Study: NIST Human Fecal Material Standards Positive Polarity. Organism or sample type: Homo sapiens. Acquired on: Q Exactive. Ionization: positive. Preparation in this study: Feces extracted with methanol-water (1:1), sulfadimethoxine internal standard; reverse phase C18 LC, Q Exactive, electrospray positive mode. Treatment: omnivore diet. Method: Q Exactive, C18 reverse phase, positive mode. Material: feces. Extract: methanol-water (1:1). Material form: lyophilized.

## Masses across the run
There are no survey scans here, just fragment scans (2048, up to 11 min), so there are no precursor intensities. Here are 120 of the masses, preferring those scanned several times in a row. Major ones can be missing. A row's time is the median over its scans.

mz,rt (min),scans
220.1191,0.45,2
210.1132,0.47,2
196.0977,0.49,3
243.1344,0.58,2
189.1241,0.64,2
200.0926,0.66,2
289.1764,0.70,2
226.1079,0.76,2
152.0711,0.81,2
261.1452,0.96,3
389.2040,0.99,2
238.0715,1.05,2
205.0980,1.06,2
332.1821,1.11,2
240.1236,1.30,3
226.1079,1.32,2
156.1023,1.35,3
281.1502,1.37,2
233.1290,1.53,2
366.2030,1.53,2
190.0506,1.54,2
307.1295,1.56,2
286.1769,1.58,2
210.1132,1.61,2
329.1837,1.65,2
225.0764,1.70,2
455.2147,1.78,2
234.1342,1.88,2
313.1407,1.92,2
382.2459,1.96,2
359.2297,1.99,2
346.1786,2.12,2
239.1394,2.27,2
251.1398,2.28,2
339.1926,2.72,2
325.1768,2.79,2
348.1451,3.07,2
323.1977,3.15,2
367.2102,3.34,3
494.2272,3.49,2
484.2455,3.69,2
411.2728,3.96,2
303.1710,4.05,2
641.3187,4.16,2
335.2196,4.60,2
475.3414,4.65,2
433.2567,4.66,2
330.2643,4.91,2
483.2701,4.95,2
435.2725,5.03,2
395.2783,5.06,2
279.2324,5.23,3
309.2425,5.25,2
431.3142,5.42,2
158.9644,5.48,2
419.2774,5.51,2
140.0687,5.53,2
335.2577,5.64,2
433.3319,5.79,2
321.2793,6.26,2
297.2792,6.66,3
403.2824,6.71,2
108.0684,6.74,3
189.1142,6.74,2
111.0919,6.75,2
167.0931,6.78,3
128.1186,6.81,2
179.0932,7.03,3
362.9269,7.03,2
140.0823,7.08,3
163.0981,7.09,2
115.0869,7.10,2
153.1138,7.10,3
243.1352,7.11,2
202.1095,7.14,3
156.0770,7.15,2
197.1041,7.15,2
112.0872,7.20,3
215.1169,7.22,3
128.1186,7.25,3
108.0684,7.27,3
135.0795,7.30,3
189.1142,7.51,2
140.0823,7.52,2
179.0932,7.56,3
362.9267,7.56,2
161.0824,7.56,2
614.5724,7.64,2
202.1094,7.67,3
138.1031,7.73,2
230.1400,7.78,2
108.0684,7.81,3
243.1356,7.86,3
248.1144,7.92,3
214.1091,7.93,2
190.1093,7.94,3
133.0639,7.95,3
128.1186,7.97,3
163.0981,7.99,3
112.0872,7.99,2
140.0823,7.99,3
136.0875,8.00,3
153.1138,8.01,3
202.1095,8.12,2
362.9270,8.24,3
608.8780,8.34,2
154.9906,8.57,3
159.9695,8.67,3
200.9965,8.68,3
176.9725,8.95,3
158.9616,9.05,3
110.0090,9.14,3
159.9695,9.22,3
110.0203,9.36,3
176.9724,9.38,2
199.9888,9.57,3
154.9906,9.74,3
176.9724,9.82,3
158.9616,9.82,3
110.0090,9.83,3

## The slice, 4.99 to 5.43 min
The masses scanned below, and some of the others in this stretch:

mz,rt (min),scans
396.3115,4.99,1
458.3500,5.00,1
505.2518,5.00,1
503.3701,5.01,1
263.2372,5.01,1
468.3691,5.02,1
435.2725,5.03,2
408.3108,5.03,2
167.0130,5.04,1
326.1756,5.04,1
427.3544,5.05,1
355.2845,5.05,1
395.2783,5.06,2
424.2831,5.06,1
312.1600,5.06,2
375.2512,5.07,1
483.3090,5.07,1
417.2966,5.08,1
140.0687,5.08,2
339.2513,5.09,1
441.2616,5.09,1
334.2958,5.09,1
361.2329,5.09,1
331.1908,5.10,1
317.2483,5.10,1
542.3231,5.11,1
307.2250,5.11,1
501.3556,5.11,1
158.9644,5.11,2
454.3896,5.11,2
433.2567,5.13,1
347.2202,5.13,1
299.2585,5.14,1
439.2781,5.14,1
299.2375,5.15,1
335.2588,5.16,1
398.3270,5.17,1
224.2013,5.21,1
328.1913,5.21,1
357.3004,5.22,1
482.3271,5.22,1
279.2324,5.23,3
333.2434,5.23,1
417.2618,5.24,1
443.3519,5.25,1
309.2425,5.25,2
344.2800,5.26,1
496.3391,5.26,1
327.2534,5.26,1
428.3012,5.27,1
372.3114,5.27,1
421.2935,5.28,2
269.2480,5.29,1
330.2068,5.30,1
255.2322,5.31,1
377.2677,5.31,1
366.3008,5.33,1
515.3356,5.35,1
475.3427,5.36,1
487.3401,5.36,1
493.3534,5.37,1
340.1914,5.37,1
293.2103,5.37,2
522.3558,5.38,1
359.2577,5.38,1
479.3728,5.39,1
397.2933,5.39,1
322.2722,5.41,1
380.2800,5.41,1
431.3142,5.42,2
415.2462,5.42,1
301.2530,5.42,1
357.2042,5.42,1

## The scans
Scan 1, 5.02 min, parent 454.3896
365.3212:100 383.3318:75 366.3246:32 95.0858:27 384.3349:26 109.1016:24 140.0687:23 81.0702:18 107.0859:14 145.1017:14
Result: C27H52NO4+; most likely C27H48O4 as [M+NH4]+. No structure assigned. Likely class: Steroids and steroid derivatives.
Ranked candidates for C27H48O4 [M+NH4]+:
Cholestane-3,7,12,25-tetrol, CC(CCCC(C)(C)O)C1CCC2C3C(O)CC4CC(O)CCC4(C)C3CC(O)C12C 11%
5beta-cholestane-3alpha,7alpha,12alpha,26-tetrol, CC(CO)CCCC(C)C1CCC2C3C(O)CC4CC(O)CCC4(C)C3CC(O)C12C 8%
5beta-cholestane-3alpha,7alpha,12alpha,24-tetrol, CC(C)C(O)CCC(C)C1CCC2C3C(O)CC4CC(O)CCC4(C)C3CC(O)C12C 5%
5beta-Cholestane-3alpha,7alpha,12alpha,23-tetrol, CC(C)CC(O)CC(C)C1CCC2C3C(O)CC4CC(O)CCC4(C)C3CC(O)C12C 3%
none of these 73%
Fragment ions:
383.3318 C27H43O+
365.3212 C27H41+
145.1017 C11H13+
109.1016 C8H13+
107.0859 C8H11+
95.0858 C7H11+
81.0702 C6H9+

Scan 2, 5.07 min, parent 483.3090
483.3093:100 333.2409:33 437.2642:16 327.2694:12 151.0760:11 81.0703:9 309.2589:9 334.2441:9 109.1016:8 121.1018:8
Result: Tentative composition C28H44NaO5+. This ion alone may not settle the call.
Fragment ions:
483.3093 C28H44NaO5+ (precursor)
333.2409 C19H34NaO3+
327.2694 C23H35O+
309.2589 C23H33+
151.0760 C9H11O2+
121.1018 C9H13+
109.1016 C8H13+
81.0703 C6H9+

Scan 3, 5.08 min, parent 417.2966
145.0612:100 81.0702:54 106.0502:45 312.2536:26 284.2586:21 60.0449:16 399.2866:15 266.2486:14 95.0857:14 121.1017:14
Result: C21H41N2O6+; most likely C21H40N2O6 as [M+H]+. No structure assigned. Likely class: Carboxylic acids and derivatives.
Ranked candidates for C21H40N2O6 [M+H]+:
CCCCCCCCCCCCCC(O)CC(=O)NCC(=O)NC(CO)C(=O)O (in silico) 8%
CC(C)CCCCCCCCCCC(O)CC(=O)NCC(=O)NC(CO)C(=O)O (in silico) 5%
none of these 87%
Fragment ions:
399.2866 C21H39N2O5+ (H2O lost)
312.2536 C18H34NO3+
284.2586 C17H34NO2+
266.2486 C17H32NO+
145.0612 C5H9N2O3+
121.1017 C9H13+
106.0502 C3H8NO3+
95.0857 C7H11+
81.0702 C6H9+
60.0449 C2H6NO+

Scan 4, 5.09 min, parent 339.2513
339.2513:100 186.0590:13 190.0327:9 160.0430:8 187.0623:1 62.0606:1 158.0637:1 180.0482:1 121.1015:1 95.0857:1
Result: Tentative composition C18H36NaO4+.

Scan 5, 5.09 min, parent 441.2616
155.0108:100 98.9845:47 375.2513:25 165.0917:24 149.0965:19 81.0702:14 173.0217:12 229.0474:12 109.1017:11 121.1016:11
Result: A weak lead: LPG O-14:1, C20H41O8P, [M+H]+.
Fragment ions:
229.0474 C6H14O7P+
173.0217 C3H10O6P+
165.0917 C10H13O2+
155.0108 C3H8O5P+
149.0965 C10H13O+
121.1016 C9H13+
109.1017 C8H13+
98.9845 H4O4P+
81.0702 C6H9+

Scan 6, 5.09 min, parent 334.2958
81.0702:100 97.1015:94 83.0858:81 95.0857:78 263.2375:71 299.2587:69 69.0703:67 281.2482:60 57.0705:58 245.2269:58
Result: Level 3: C18H36O4 | [M+NH4]+ | 9,10-Dihydroxystearic acid or isomer | CCCCCCCCC(O)C(O)CCCCCCCC(=O)O Lipid shorthand: FA 18:0;O2. Chain, branch and double-bond positions are not determined. Belongs to Fatty Acyls.
Fragment ions:
299.2587 C18H35O3+ (H2O + NH3 lost)
281.2482 C18H33O2+ (2 H2O + NH3 lost)
263.2375 C18H31O+
245.2269 C18H29+
97.1015 C7H13+
95.0857 C7H11+
83.0858 C6H11+
81.0702 C6H9+
69.0703 C5H9+
57.0705 C4H9+

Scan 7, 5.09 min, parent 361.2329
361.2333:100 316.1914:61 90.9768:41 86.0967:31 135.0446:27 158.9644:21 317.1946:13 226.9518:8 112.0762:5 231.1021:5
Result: Appears at about the same time as scan 6, and the two masses fit one molecule, C18H36O4, as [M+NH4]+ there and [M+2Na-H]+ here. Without that clue: Fragments with one fitting formula: 112.0762 C6H10NO+, 86.0967 C5H12N+. Often a marker: 86.0967 (leucine or isoleucine immonium); isomers are possible.

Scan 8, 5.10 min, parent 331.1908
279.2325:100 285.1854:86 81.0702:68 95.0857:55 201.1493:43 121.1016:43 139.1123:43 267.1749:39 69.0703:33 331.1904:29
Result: Composition C20H27O4+; not identified further.
Fragment ions:
331.1904 C20H27O4+ (precursor)
285.1854 C19H25O2+ (CH2O2 lost)
267.1749 C19H23O+ (CH2O2 + H2O lost)
201.1493 C11H21O3+
139.1123 C9H15O+
121.1016 C9H13+
95.0857 C7H11+
81.0702 C6H9+
69.0703 C5H9+

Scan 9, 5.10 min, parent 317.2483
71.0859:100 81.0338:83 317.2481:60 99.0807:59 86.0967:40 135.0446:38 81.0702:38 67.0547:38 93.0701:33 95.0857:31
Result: Fragments with one fitting formula: 99.0807 C6H11O+, 95.0857 C7H11+, 93.0701 C7H9+, 86.0967 C5H12N+, 81.0702 C6H9+, 81.0338 C5H5O+, 71.0859 C5H11+, 67.0547 C5H7+. Often a marker: 86.0967 (leucine or isoleucine immonium); isomers are possible.

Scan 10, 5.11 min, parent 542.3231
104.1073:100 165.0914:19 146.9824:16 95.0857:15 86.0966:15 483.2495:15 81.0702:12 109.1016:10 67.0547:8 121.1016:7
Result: A weak lead: LPC 18:2, C26H50NO7P, [M+Na]+.
Fragment ions:
483.2495 C23H41NaO7P+ (C3H9N lost)
165.0914 C10H13O2+
146.9824 C2H5NaO4P+
121.1016 C9H13+
109.1016 C8H13+
104.1073 C5H14NO+
95.0857 C7H11+
86.0966 C5H12N+
81.0702 C6H9+
67.0547 C5H7+

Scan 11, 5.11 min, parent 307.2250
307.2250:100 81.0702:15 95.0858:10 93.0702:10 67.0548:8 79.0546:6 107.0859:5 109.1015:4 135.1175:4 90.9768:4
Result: Fragments with one fitting formula: 109.1015 C8H13+, 107.0859 C8H11+, 95.0858 C7H11+, 93.0702 C7H9+, 81.0702 C6H9+, 79.0546 C6H7+, 67.0548 C5H7+.

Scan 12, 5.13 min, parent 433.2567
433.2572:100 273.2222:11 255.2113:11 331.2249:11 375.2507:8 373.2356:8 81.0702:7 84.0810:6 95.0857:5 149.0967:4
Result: Losses from the precursor: C2H4O2 to 373.2356. Fragments with one fitting formula: 149.0967 C10H13O+, 95.0857 C7H11+, 84.0810 C5H10N+, 81.0702 C6H9+. Often a marker: 84.0810 (lysine or pipecolate immonium); isomers are possible.

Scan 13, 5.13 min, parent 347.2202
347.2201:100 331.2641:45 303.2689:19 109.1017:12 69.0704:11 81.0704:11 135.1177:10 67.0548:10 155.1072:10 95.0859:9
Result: Composition C19H32NaO4+; not identified further. This ion alone may not settle the call.
Fragment ions:
347.2201 C19H32NaO4+ (precursor)
155.1072 C9H15O2+
135.1177 C10H15+
109.1017 C8H13+
95.0859 C7H11+
81.0704 C6H9+
69.0704 C5H9+
67.0548 C5H7+

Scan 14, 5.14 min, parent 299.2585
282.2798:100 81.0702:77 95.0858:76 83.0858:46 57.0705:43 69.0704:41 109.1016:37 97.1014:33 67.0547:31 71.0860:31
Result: Comes out with scan 6, and together they fit one molecule, C18H36O4, as [M+NH4]+ there and [M+H-H2O]+ here. So this ion is probably C18H35O3+.
Fragment ions:
109.1016 C8H13+
97.1014 C7H13+
95.0858 C7H11+
83.0858 C6H11+
81.0702 C6H9+
71.0860 C5H11+
69.0704 C5H9+
67.0547 C5H7+
57.0705 C4H9+

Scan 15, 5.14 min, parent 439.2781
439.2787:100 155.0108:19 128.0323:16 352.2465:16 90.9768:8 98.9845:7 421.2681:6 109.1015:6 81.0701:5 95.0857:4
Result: Comes out with scan 3, and the two masses fit one molecule, C21H40N2O6, as [M+H]+ there and [M+Na]+ here. That would make the ion C21H40N2NaO6+.
Fragment ions:
439.2787 C21H40N2NaO6+ (precursor)
421.2681 C21H38N2NaO5+ (H2O lost)
352.2465 C18H35NNaO4+ (C3H5NO2 lost)
128.0323 C3H7NNaO3+
109.1015 C8H13+
95.0857 C7H11+
81.0701 C6H9+

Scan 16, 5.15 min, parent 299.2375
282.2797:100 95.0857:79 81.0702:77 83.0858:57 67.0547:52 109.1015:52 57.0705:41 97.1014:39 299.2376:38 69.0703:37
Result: Tentative composition C21H31O+.
Fragment ions:
299.2376 C21H31O+ (precursor)
109.1015 C8H13+
97.1014 C7H13+
95.0857 C7H11+
83.0858 C6H11+
81.0702 C6H9+
69.0703 C5H9+
67.0547 C5H7+
57.0705 C4H9+

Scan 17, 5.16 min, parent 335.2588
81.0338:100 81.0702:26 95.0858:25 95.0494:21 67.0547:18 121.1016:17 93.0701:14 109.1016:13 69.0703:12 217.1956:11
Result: Composition C21H35O3+; not identified further.
Fragment ions:
217.1956 C16H25+
121.1016 C9H13+
109.1016 C8H13+
95.0858 C7H11+
95.0494 C6H7O+
93.0701 C7H9+
81.0702 C6H9+
81.0338 C5H5O+
69.0703 C5H9+
67.0547 C5H7+

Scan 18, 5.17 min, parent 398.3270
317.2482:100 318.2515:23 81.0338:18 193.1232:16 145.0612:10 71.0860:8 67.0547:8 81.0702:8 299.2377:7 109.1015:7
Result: Tentative composition C23H44NO4+.
Fragment ions:
317.2482 C21H33O2+
299.2377 C21H31O+
193.1232 C12H17O2+
109.1015 C8H13+
81.0702 C6H9+
81.0338 C5H5O+
71.0860 C5H11+
67.0547 C5H7+

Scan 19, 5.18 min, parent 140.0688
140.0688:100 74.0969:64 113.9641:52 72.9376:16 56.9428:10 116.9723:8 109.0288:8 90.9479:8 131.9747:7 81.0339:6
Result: Unassigned.

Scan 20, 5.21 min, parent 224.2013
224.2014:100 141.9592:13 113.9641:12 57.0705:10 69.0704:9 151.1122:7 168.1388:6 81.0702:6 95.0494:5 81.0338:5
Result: Composition C14H26NO+; not identified further.
Fragment ions:
224.2014 C14H26NO+ (precursor)
168.1388 C10H18NO+ (C4H8 lost)
151.1122 C10H15O+ (C4H11N lost)
95.0494 C6H7O+
81.0702 C6H9+
81.0338 C5H5O+
69.0704 C5H9+
57.0705 C4H9+

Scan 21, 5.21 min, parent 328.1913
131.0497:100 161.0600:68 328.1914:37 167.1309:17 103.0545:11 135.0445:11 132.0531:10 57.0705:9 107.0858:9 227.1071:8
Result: Composition C20H26NO3+; not identified further. Likely class: Benzodioxoles.
Fragment ions:
328.1914 C20H26NO3+ (precursor)
227.1071 C15H15O2+
161.0600 C10H9O2+
135.0445 C8H7O2+
131.0497 C9H7O+
107.0858 C8H11+
103.0545 C8H7+
57.0705 C4H9+

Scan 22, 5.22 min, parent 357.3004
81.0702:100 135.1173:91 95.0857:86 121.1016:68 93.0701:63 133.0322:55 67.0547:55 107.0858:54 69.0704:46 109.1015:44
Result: [M+H]+ of MG 18:1, C21H40O4.
Fragment ions:
135.1173 C10H15+
121.1016 C9H13+
109.1015 C8H13+
107.0858 C8H11+
95.0857 C7H11+
93.0701 C7H9+
81.0702 C6H9+
69.0704 C5H9+
67.0547 C5H7+

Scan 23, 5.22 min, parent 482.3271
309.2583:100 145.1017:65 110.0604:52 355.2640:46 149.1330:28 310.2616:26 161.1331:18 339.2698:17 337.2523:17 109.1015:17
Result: C30H44NO4+; most likely C30H43NO4 as [M+H]+. No structure assigned. Likely class: Steroids and steroid derivatives.
Ranked candidates for C30H43NO4 [M+H]+:
CC(CCC(=O)Nc1ccccc1O)C1CCC2C3CCC4CC(O)CCC4(C)C3CC(=O)C12C (in silico) 7%
CC(CCC(=O)Nc1ccc(O)cc1)C1CCC2C3CCC4CC(O)CCC4(C)C3CC(=O)C12C (in silico) 6%
none of these 87%
Fragment ions:
355.2640 C24H35O2+
339.2698 C24H35O+
337.2523 C24H33O+
309.2583 C23H33+
161.1331 C12H17+
149.1330 C11H17+
145.1017 C11H13+
110.0604 C6H8NO+
109.1015 C8H13+

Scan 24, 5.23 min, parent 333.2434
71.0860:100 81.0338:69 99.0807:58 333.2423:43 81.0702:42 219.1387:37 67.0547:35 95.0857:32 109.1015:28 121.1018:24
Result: Composition C21H33O3+; not identified further.
Fragment ions:
333.2423 C21H33O3+ (precursor)
219.1387 C14H19O2+
121.1018 C9H13+
109.1015 C8H13+
99.0807 C6H11O+
95.0857 C7H11+
81.0702 C6H9+
81.0338 C5H5O+
71.0860 C5H11+
67.0547 C5H7+

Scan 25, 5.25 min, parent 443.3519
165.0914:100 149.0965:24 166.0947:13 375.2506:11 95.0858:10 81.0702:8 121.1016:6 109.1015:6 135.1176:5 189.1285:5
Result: Composition C29H47O3+; not identified further. Likely class: Prenol lipids.
Ranked candidates:
13'-carboxy-alpha-tocopherol, Cc1c(C)c2c(c(C)c1O)CCC(C)(CCCC(C)CCCC(C)CCCC(C)C(=O)O)O2 as [M+H-H2O]+ 14%
CC(C)=CCCC(C)=CCCC(C)=CCCC(C)(O)CCc1c(C)c(O)c(C)c(C)c1O as [M+H]+ 13%
none of these 73%
Fragment ions:
189.1285 C13H17O+
165.0914 C10H13O2+
149.0965 C10H13O+
135.1176 C10H15+
121.1016 C9H13+
109.1015 C8H13+
95.0858 C7H11+
81.0702 C6H9+

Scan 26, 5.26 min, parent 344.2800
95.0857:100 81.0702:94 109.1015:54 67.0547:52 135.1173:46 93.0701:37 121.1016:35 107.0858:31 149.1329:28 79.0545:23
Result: Composition C19H38NO4+; not identified further.
Fragment ions:
149.1329 C11H17+
135.1173 C10H15+
121.1016 C9H13+
109.1015 C8H13+
107.0858 C8H11+
95.0857 C7H11+
93.0701 C7H9+
81.0702 C6H9+
79.0545 C6H7+
67.0547 C5H7+

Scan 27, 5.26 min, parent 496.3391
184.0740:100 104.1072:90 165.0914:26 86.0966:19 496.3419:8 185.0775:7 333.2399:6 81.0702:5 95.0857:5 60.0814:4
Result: Level 3: LPC 16:0 | C24H50NO7P | [M+H]+.
Fragment ions:
496.3419 C24H51NO7P+ (precursor)
184.0740 C5H15NO4P+
165.0914 C10H13O2+
104.1072 C5H14NO+
95.0857 C7H11+
86.0966 C5H12N+
81.0702 C6H9+
60.0814 C3H10N+

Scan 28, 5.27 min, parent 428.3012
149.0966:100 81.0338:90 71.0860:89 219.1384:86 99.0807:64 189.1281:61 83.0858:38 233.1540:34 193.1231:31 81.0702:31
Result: Composition C23H42NO6+; not identified further.
Fragment ions:
233.1540 C15H21O2+
219.1384 C14H19O2+
193.1231 C12H17O2+
189.1281 C13H17O+
149.0966 C10H13O+
99.0807 C6H11O+
83.0858 C6H11+
81.0702 C6H9+
81.0338 C5H5O+
71.0860 C5H11+

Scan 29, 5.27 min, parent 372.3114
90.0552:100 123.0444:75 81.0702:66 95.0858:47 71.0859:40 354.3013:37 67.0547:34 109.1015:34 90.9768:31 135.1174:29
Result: Composition C21H42NO4+; not identified further.
Fragment ions:
354.3013 C21H40NO3+ (H2O lost)
135.1174 C10H15+
123.0444 C7H7O2+
109.1015 C8H13+
95.0858 C7H11+
90.0552 C3H8NO2+
81.0702 C6H9+
71.0859 C5H11+
67.0547 C5H7+

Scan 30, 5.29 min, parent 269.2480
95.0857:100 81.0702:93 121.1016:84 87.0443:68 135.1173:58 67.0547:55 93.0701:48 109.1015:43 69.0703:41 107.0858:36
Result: Composition C17H33O2+; not identified further.
Fragment ions:
135.1173 C10H15+
121.1016 C9H13+
109.1015 C8H13+
107.0858 C8H11+
95.0857 C7H11+
93.0701 C7H9+
87.0443 C4H7O2+
81.0702 C6H9+
69.0703 C5H9+
67.0547 C5H7+

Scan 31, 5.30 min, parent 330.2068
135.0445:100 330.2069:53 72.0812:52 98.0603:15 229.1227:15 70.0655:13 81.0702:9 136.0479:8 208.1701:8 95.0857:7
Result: Tentatively Piperamide-C9:1, O=C(CCCCCCC=Cc1ccc2c(c1)OCO2)N1CCCC1 (C20H27NO3, [M+H]+). Likely class: Benzodioxoles.
Ranked candidates for C20H27NO3 [M+H]+:
Piperamide-C9:1, O=C(CCCCCCC=Cc1ccc2c(c1)OCO2)N1CCCC1 65%
none of these 35%
Fragment ions:
330.2069 C20H28NO3+ (precursor)
229.1227 C15H17O2+
208.1701 C13H22NO+
135.0445 C8H7O2+
98.0603 C5H8NO+
95.0857 C7H11+
81.0702 C6H9+
72.0812 C4H10N+
70.0655 C4H8N+

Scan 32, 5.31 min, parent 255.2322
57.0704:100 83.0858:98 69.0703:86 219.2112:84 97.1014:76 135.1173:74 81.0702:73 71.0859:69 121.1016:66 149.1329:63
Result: Composition C16H31O2+; not identified further. Likely class: Fatty Acyls.
Fragment ions:
219.2112 C16H27+ (2 H2O lost)
135.1173 C10H15+
121.1016 C9H13+
97.1014 C7H13+
83.0858 C6H11+
81.0702 C6H9+
71.0859 C5H11+
69.0703 C5H9+
57.0704 C4H9+

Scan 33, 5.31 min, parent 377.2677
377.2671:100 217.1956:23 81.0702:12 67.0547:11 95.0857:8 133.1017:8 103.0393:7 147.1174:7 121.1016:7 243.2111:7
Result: Tentative composition C21H38NaO4+.
Fragment ions:
377.2671 C21H38NaO4+ (precursor)
243.2111 C18H27+
217.1956 C16H25+
147.1174 C11H15+
133.1017 C10H13+
121.1016 C9H13+
103.0393 C4H7O3+
95.0857 C7H11+
81.0702 C6H9+
67.0547 C5H7+

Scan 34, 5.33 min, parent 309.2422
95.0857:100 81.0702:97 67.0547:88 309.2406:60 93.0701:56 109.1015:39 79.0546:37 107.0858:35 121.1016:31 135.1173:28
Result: Ranked ion formulas (unconfirmed): C19H33O3+ 0.58. If C19H33O3+: fragments: 135.1173 C10H15+, 121.1016 C9H13+, 109.1015 C8H13+, 107.0858 C8H11+, 95.0857 C7H11+, 93.0701 C7H9+, 81.0702 C6H9+, 79.0546 C6H7+, 67.0547 C5H7+.

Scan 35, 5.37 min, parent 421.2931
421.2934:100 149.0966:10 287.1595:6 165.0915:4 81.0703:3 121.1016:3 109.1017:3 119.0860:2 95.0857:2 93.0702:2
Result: Fragments with one fitting formula: 149.0966 C10H13O+, 121.1016 C9H13+, 119.0860 C9H11+, 109.1017 C8H13+, 95.0857 C7H11+, 93.0702 C7H9+, 81.0703 C6H9+.

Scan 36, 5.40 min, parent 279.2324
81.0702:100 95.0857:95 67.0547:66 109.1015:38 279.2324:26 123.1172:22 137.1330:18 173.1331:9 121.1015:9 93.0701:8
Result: Composition C18H31O2+; not identified further. Likely class: Fatty Acyls.
Fragment ions:
279.2324 C18H31O2+ (precursor)
137.1330 C10H17+
123.1172 C9H15+
121.1015 C9H13+
109.1015 C8H13+
95.0857 C7H11+
93.0701 C7H9+
81.0702 C6H9+
67.0547 C5H7+

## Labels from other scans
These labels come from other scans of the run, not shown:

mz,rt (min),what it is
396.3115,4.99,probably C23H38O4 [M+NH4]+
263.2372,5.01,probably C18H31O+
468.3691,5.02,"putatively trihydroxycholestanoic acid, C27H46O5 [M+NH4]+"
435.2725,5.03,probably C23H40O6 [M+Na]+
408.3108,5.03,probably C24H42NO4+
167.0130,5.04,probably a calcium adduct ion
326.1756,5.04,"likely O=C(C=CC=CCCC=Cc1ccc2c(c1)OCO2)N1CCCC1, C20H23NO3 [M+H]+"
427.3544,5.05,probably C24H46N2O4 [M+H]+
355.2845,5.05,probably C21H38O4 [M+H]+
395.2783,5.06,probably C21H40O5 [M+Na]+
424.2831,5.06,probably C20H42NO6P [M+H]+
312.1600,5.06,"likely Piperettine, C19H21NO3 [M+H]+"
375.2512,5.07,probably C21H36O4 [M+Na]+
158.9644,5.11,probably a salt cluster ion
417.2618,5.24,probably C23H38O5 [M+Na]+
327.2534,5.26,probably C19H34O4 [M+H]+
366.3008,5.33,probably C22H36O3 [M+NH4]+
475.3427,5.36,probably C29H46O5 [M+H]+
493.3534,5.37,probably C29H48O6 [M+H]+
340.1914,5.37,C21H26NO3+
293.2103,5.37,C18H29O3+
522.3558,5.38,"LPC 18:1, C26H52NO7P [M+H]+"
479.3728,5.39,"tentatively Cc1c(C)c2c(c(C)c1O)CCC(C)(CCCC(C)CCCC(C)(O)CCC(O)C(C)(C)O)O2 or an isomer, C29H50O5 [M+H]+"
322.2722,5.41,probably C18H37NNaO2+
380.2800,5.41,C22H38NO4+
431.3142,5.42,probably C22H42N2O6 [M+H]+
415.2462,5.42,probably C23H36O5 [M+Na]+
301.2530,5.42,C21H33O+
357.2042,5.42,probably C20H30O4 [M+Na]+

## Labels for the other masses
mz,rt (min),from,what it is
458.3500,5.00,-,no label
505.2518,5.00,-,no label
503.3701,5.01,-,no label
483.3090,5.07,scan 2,tentatively C28H44NaO5+
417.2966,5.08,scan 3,probably C21H40N2O6 [M+H]+
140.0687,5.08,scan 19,no label
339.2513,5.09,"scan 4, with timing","probably [M+Na]+ of the molecule that gives 334.2958 (tentatively 9,10-Dihydroxystearic acid or an isomer)"
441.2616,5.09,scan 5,"tentatively LPG O-14:1, C20H41O8P [M+H]+"
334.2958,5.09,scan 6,"tentatively 9,10-Dihydroxystearic acid or an isomer, C18H36O4 [M+NH4]+"
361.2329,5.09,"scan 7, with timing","probably [M+2Na-H]+ of the molecule that gives 334.2958 (tentatively 9,10-Dihydroxystearic acid or an isomer)"
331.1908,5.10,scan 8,C20H27O4+
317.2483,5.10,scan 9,no label
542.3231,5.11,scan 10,"tentatively LPC 18:2, C26H50NO7P [M+Na]+"
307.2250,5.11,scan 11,no label
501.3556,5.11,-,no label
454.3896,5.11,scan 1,probably C27H48O4 [M+NH4]+
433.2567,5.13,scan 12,no label
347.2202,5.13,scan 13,probably C19H32NaO4+
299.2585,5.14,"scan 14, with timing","probably [M+H-H2O]+ of the molecule that gives 334.2958 (tentatively 9,10-Dihydroxystearic acid or an isomer)"
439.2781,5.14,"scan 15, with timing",probably [M+Na]+ of the molecule that gives 417.2966 (C21H40N2O6)
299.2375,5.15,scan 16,tentatively C21H31O+
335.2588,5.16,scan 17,C21H35O3+
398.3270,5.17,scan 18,tentatively C23H44NO4+
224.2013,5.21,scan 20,C14H26NO+
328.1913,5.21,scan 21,C20H26NO3+
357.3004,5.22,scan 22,"MG 18:1, C21H40O4 [M+H]+"
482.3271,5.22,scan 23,probably C30H43NO4 [M+H]+
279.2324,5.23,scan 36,C18H31O2+
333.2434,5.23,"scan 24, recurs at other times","C21H33O3+ (perhaps background, or a peak's tail)"
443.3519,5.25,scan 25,C29H47O3+
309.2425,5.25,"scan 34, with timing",probably [M+H-H2O]+ of the molecule that gives 327.2534 (C19H34O4)
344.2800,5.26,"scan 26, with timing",probably [M+NH4]+ of the molecule that gives 327.2534 (C19H34O4)
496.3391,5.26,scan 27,"LPC 16:0, C24H50NO7P [M+H]+"
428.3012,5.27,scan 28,C23H42NO6+
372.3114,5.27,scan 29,C21H42NO4+
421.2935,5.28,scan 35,no label
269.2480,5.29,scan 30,C17H33O2+
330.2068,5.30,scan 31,"tentatively Piperamide-C9:1, C20H27NO3 [M+H]+"
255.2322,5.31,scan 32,C16H31O2+
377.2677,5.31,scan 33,tentatively C21H38NaO4+
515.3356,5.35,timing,probably [M+Na]+ of the molecule that gives 493.3534 (C29H48O6)
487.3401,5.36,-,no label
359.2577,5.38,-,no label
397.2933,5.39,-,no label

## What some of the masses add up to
- At 5.08 min, 2 masses probably come from one molecule, C21H40N2O6: 417.2966 [M+H]+ and 439.2781 [M+Na]+.
- At 5.09 min, 4 masses probably come from one molecule, tentatively 9,10-Dihydroxystearic acid or an isomer (C18H36O4): 334.2958 [M+NH4]+, 339.2513 [M+Na]+, 299.2585 [M+H-H2O]+ and 361.2329 [M+2Na-H]+.
- At 5.26 min, 3 masses probably come from one molecule, C19H34O4: 327.2534 [M+H]+, 344.2800 [M+NH4]+ and 309.2425 [M+H-H2O]+.
- At 5.37 min, 2 masses probably come from one molecule, C29H48O6: 493.3534 [M+H]+ and 515.3356 [M+Na]+.